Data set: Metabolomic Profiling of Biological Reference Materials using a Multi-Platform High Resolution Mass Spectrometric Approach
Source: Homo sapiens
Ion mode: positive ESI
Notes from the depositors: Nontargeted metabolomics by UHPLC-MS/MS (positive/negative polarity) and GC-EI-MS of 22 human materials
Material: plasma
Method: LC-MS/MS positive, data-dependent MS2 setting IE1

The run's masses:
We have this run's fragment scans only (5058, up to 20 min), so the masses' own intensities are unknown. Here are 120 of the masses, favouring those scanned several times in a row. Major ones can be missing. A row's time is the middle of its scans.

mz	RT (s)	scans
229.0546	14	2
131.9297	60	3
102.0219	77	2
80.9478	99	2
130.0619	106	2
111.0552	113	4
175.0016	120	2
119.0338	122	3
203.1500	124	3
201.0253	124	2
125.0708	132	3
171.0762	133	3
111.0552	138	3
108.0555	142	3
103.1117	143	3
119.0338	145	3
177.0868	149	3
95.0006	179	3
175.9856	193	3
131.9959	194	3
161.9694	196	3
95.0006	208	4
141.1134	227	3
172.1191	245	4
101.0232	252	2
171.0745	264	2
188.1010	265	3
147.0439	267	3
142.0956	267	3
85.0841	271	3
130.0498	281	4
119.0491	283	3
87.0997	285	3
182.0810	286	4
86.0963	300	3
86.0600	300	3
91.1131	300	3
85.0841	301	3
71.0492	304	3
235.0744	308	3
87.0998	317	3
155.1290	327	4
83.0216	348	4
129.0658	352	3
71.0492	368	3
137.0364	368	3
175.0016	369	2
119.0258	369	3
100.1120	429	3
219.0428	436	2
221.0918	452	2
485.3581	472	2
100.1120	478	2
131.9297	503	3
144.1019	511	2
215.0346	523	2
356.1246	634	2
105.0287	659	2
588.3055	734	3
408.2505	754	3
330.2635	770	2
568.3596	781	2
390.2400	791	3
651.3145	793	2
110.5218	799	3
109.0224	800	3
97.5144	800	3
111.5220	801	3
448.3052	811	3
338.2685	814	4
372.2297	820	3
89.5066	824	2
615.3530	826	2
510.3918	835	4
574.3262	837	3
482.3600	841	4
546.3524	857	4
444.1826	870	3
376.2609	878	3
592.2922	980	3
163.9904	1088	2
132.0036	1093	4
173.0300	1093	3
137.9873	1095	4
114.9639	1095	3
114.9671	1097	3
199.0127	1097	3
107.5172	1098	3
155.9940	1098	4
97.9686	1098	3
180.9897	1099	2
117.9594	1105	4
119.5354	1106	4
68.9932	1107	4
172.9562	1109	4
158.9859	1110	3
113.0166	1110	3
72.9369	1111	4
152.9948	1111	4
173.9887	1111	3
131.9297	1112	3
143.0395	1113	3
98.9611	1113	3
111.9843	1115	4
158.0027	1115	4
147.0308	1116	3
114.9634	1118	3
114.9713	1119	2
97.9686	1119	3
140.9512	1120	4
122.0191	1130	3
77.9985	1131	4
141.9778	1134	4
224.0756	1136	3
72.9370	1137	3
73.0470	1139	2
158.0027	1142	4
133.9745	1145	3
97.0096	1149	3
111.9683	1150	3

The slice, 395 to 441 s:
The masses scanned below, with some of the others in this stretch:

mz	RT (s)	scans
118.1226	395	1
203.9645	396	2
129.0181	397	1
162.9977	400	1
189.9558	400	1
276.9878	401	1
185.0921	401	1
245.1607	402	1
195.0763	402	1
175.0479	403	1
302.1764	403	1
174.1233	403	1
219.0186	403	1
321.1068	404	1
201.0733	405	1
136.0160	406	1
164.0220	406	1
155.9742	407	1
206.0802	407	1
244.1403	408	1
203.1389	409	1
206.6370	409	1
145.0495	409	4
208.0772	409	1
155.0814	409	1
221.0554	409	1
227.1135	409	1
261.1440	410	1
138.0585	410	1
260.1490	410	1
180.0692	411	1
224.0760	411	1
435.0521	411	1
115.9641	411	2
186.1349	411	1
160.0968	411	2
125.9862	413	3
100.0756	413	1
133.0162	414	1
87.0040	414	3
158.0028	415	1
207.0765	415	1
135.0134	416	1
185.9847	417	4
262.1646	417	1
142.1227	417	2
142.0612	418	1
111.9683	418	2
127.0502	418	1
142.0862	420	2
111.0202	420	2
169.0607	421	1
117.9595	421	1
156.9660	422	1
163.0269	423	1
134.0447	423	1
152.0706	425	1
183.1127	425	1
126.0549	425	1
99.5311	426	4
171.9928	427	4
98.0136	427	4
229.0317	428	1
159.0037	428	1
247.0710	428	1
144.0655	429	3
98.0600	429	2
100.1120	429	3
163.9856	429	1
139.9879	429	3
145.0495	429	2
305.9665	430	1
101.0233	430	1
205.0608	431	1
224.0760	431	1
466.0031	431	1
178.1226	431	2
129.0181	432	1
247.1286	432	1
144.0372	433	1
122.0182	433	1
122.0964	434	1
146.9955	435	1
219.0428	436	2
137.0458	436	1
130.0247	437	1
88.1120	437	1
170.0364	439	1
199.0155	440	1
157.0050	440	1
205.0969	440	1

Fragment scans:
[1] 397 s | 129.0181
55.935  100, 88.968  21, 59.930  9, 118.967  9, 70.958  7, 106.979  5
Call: Likely inorganic or metal-containing ion. Confidence 0.80.

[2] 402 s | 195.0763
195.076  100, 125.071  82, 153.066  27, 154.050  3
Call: [M+H-H2O]+ of C9H12N2O4; a weak lead is O=C(O)CC1NC(=O)C2CCCN2C1=O or something close to it. Confidence 0.59.
Fragment ions:
- 195.076 = precursor
- 154.050 = C7H8NO3+
- 153.066 = C7H9N2O2+
- 125.071 = C6H9N2O+

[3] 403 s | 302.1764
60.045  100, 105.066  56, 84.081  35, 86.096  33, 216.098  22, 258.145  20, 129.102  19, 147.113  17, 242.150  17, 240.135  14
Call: By mass alone: 129.102 C6H13N2O+, 86.096 C5H12N+, 84.081 C5H10N+, 60.045 C2H6NO+. No formula scored well. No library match.

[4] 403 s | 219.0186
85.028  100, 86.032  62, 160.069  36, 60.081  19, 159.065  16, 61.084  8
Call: By mass alone: 85.028 C4H5O2+. No formula scored well. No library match.

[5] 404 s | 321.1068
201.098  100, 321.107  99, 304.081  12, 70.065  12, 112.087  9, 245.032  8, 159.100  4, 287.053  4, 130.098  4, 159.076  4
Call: Neutral losses: NH3 to 304.081. By mass alone: 112.087 C5H10N3+, 70.065 C4H8N+. No formula scored well. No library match.

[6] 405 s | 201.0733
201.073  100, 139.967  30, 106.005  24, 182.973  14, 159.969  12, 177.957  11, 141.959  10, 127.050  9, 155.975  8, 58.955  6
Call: By mass alone: 127.050 C5H7N2O2+. No formula scored well. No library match.

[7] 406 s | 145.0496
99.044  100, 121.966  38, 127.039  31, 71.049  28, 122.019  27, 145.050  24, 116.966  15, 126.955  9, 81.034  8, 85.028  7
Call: Ion formula C6H9O4+; adduct and structure open. Confidence 1.00.
Fragment ions:
- 145.050 = precursor
- 127.039 = C6H7O3+
- 99.044 = C5H7O2+
- 85.028 = C4H5O2+
- 81.034 = C5H5O+
- 71.049 = C4H7O+

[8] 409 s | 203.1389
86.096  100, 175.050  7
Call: Ion C9H19N2O3+, likely [M+H]+ of C9H18N2O3; structure open. This scan alone may not settle the call. Confidence 0.92.
Structure candidates for C9H18N2O3 [M+H]+, most likely first:
- 20% Leu-ala, CC(C)CC(N)C(=O)NC(C)C(=O)O
- 5% H-ile-ala-oh, CCC(C)C(N)C(=O)NC(C)C(=O)O
- 75% other
Fragment ions:
- 86.096 = C5H12N+

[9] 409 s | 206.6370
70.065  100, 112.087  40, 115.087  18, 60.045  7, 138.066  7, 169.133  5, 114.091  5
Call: No formula scored well. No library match.

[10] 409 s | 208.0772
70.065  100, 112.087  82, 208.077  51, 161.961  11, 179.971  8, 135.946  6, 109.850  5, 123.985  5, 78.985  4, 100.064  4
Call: By mass alone: 70.065 C4H8N+. No formula scored well. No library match.

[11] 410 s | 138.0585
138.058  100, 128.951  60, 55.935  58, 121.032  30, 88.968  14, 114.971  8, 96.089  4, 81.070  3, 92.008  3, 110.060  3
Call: Neutral losses: NH3 to 121.032. No formula scored well. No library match.

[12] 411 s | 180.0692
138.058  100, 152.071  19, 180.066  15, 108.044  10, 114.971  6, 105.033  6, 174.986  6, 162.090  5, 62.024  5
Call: Tentative composition C6H14NO3S+. This ion alone may not settle the call. Confidence 0.55.
Fragment ions:
- 138.058 = C4H12NO2S+
- 108.044 = C6H6NO+
- 62.024 = CH4NO2+

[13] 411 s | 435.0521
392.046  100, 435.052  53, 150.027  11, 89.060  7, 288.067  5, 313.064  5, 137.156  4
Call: Neutral losses: HNCO to 392.046. By mass alone: 89.060 C4H9O2+. Candidate ion formulas, none certain: C15H19N2O9S2+ 0.46; C11H17N4NaO11P+ 0.45. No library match.

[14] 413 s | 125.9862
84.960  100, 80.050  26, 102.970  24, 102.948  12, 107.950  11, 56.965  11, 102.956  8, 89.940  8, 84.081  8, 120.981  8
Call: Likely inorganic or metal-containing ion. Confidence 0.80.

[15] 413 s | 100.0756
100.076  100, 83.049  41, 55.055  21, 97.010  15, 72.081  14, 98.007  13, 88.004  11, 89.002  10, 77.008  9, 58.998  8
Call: Ion formula C5H10NO+; adduct and structure open. Confidence 1.00.
Fragment ions:
- 100.076 = precursor
- 83.049 = C5H7O+
- 72.081 = C4H10N+
- 55.055 = C4H7+

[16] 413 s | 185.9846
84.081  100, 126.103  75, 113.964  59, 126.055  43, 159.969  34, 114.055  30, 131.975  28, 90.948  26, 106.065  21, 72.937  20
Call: Reads as iron adduct ion (FeC5H8NO3+). This scan alone may not settle the call. Confidence 0.89.

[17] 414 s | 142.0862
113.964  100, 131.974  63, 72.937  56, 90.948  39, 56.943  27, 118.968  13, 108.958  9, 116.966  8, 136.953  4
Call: Ion formula C7H12NO2+; adduct and structure open. This scan alone may not settle the call. Some main peaks are unassigned, so the spectrum may be mixed.

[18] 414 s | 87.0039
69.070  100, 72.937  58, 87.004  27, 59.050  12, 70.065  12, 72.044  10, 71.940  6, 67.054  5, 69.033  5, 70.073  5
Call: No formula scored well. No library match.

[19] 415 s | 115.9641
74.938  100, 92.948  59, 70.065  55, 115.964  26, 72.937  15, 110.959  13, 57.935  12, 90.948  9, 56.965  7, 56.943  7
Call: Reads as nickel adduct ion (NiC2H4NO+). Confidence 0.82.

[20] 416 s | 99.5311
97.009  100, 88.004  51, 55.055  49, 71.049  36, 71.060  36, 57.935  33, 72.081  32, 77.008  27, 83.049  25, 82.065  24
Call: No formula scored well. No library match.

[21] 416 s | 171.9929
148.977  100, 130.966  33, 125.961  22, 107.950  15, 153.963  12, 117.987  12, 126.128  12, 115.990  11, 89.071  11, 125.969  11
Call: Likely inorganic or metal-containing ion. Confidence 0.80.

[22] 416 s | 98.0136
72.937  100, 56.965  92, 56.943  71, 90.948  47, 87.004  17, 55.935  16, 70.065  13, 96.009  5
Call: Likely inorganic or metal-containing ion. Confidence 0.80.

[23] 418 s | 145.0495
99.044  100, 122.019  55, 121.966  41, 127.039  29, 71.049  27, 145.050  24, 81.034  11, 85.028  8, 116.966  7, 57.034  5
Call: Ion formula C6H9O4+; adduct and structure open. Confidence 1.00.
Fragment ions:
- 145.050 = precursor
- 127.039 = C6H7O3+
- 99.044 = C5H7O2+
- 85.028 = C4H5O2+
- 81.034 = C5H5O+
- 71.049 = C4H7O+
- 57.034 = C3H5O+

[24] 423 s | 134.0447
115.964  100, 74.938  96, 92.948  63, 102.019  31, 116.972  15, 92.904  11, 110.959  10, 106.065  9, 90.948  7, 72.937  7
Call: Ion C4H8NO4+, likely [M+H]+ of C4H7NO4; structure open. Some main peaks are unassigned, so the spectrum may be mixed.

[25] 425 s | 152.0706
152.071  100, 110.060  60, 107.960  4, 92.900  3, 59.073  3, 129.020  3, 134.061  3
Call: Ion formula C8H10NO2+; adduct and structure open. Confidence 1.00.
Fragment ions:
- 152.071 = precursor
- 134.061 = C8H8NO+
- 110.060 = C6H8NO+

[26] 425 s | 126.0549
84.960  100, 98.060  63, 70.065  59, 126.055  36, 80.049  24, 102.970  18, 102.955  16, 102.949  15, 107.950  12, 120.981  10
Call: Ion formula C6H8NO2+; adduct and structure open.

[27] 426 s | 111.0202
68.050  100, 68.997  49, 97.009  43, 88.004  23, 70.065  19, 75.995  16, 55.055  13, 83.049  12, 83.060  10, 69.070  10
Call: No formula scored well. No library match.

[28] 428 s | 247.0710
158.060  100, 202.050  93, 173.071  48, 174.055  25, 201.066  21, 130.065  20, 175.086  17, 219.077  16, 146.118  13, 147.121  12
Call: Ion C12H11N2O4+, likely [M+H]+ of C12H10N2O4; structure open. Confidence 0.85.
Structure candidates for C12H10N2O4 [M+H]+, most likely first:
- 15% O=C1NC2(C(=O)O)CCC(=O)N2c2ccccc21
- 85% other
Fragment ions:
- 219.077 = C11H11N2O3+
- 202.050 = C11H8NO3+
- 201.066 = C11H9N2O2+
- 175.086 = C10H11N2O+
- 174.055 = C10H8NO2+
- 173.071 = C10H9N2O+
- 158.060 = C10H8NO+
- 130.065 = C9H8N+

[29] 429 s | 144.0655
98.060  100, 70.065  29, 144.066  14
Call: Ion C6H10NO3+, likely [M+H]+ of C6H9NO3; structure open. Confidence 0.98. Class: Carboxylic acids and derivatives.
Fragment ions:
- 144.066 = precursor
- 98.060 = C5H8NO+
- 70.065 = C4H8N+

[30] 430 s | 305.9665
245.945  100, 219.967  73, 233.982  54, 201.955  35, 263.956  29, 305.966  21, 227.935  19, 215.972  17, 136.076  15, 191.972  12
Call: Likely inorganic or metal-containing ion. Confidence 0.65.

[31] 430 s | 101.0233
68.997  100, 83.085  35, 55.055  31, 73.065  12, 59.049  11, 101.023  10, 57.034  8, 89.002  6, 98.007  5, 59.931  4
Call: Ion C4H5O3+, likely [M+H]+ of C4H4O3; structure open. Confidence 0.75.
Fragment ions:
- 101.023 = precursor
- 68.997 = C3HO2+
- 57.034 = C3H5O+

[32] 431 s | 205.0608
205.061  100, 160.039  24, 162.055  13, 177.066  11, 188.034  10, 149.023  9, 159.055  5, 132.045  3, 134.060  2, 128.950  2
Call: Ion C10H9N2O3+, likely [M+H]+ of C10H8N2O3; structure open. Confidence 0.73.
Fragment ions:
- 205.061 = precursor
- 188.034 = C10H6NO3+
- 177.066 = C9H9N2O2+
- 162.055 = C9H8NO2+
- 160.039 = C9H6NO2+
- 159.055 = C9H7N2O+
- 149.023 = C8H5O3+
- 134.060 = C8H8NO+
- 132.045 = C8H6NO+

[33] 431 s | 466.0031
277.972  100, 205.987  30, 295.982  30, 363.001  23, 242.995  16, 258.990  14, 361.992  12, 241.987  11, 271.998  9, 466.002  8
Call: Candidate ion formulas, none certain: C13H12N3O14S+ 0.34. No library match.

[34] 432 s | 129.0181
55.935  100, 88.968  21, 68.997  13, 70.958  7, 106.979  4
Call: Likely inorganic or metal-containing ion. Confidence 0.80.

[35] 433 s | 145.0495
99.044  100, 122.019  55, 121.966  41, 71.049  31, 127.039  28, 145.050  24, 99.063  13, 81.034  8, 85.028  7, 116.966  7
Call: Ion formula C6H9O4+; adduct and structure open. Confidence 1.00.
Fragment ions:
- 145.050 = precursor
- 127.039 = C6H7O3+
- 99.044 = C5H7O2+
- 85.028 = C4H5O2+
- 81.034 = C5H5O+
- 71.049 = C4H7O+

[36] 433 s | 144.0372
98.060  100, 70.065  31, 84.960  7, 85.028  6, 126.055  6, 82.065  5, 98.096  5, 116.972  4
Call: By mass alone: 82.065 C5H8N+, 70.065 C4H8N+. No formula scored well. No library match.

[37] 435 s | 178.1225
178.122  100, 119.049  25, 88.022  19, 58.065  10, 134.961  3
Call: Ion formula C11H16NO+; adduct and structure open. Confidence 1.00.
Structure candidates for C11H16NO [M]+, most likely first:
- 25% trimethyl(phenacyl)azanium, C[N+](C)(C)CC(=O)c1ccccc1
- 11% (2-formylphenyl)methyl-trimethylazanium, C[N+](C)(C)Cc1ccccc1C=O
- 5% trimethyl-(4-methylbenzoyl)azanium, Cc1ccc(C(=O)[N+](C)(C)C)cc1
- 59% other
Fragment ions:
- 178.122 = precursor
- 119.049 = C8H7O+
- 58.065 = C3H8N+

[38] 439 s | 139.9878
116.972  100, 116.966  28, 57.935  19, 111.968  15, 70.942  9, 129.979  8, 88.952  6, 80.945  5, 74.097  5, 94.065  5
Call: Likely inorganic or metal-containing ion. Confidence 0.80.

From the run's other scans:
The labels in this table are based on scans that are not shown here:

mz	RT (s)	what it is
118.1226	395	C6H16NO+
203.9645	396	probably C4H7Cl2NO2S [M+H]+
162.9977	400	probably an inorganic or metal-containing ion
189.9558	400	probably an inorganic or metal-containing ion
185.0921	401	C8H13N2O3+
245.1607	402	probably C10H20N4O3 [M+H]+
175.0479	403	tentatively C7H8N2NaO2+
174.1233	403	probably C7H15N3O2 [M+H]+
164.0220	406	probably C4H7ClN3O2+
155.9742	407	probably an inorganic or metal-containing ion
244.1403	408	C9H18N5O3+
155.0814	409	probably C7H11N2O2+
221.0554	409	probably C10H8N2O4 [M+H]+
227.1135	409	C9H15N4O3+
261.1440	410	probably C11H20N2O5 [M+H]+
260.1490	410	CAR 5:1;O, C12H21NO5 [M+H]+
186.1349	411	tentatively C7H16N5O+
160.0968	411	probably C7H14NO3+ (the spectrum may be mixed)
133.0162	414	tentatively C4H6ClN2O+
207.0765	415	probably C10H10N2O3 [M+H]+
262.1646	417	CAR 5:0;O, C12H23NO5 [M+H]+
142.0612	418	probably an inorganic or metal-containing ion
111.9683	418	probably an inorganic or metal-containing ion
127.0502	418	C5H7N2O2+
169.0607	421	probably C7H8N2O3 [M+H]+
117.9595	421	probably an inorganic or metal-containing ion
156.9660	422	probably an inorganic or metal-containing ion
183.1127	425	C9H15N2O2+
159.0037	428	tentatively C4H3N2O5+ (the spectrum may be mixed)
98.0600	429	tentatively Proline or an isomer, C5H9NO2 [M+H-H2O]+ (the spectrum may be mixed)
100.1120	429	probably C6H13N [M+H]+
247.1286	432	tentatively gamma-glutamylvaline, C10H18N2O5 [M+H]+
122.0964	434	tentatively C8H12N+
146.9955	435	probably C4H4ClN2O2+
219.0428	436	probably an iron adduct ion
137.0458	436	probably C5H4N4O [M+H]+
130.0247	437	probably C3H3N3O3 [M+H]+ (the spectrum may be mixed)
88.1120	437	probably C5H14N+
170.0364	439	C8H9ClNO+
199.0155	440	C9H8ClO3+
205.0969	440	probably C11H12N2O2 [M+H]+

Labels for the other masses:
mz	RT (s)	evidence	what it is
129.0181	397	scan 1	probably an inorganic or metal-containing ion
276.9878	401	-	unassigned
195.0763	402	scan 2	tentatively O=C(O)CC1NC(=O)C2CCCN2C1=O or an isomer, C9H12N2O4 [M+H-H2O]+
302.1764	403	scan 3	unassigned
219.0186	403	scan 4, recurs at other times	unassigned (perhaps background, or a peak's tail)
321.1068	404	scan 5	unassigned
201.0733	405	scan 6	unassigned
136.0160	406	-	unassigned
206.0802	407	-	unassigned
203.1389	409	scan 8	probably C9H18N2O3 [M+H]+
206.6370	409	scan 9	unassigned
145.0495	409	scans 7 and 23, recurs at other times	C6H9O4+ (perhaps background, or a peak's tail)
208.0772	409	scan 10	unassigned
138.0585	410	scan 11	unassigned
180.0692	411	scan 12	tentatively C6H14NO3S+
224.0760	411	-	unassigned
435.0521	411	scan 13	unassigned
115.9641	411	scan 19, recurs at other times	probably a nickel adduct ion (perhaps background, or a peak's tail)
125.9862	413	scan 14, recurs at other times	probably an inorganic or metal-containing ion (perhaps background, or a peak's tail)
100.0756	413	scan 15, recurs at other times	C5H10NO+ (perhaps background, or a peak's tail)
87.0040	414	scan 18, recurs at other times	unassigned (perhaps background, or a peak's tail)
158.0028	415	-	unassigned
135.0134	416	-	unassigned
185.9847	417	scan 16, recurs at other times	probably an iron adduct ion (perhaps background, or a peak's tail)
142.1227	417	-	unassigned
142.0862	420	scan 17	probably C7H12NO2+ (the spectrum may be mixed)
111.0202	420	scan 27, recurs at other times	unassigned (perhaps background, or a peak's tail)
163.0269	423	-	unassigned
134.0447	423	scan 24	probably C4H7NO4 [M+H]+ (the spectrum may be mixed)
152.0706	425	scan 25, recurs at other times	C8H10NO2+ (perhaps background, or a peak's tail)
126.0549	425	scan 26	probably C6H8NO2+
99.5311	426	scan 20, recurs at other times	unassigned (perhaps background, or a peak's tail)
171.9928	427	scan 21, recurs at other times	probably an inorganic or metal-containing ion (perhaps background, or a peak's tail)
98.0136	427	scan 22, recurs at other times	probably an inorganic or metal-containing ion (perhaps background, or a peak's tail)
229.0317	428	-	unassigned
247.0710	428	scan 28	probably C12H10N2O4 [M+H]+
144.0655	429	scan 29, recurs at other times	probably C6H9NO3 [M+H]+ (perhaps background, or a peak's tail)
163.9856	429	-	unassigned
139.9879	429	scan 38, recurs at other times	probably an inorganic or metal-containing ion (perhaps background, or a peak's tail)
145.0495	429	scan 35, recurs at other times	C6H9O4+ (perhaps background, or a peak's tail)
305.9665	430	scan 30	probably an inorganic or metal-containing ion
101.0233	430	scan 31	probably C4H4O3 [M+H]+
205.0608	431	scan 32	probably C10H8N2O3 [M+H]+
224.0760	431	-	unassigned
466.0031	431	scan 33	unassigned
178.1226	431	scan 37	C11H16NO+
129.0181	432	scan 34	probably an inorganic or metal-containing ion
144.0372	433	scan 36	unassigned
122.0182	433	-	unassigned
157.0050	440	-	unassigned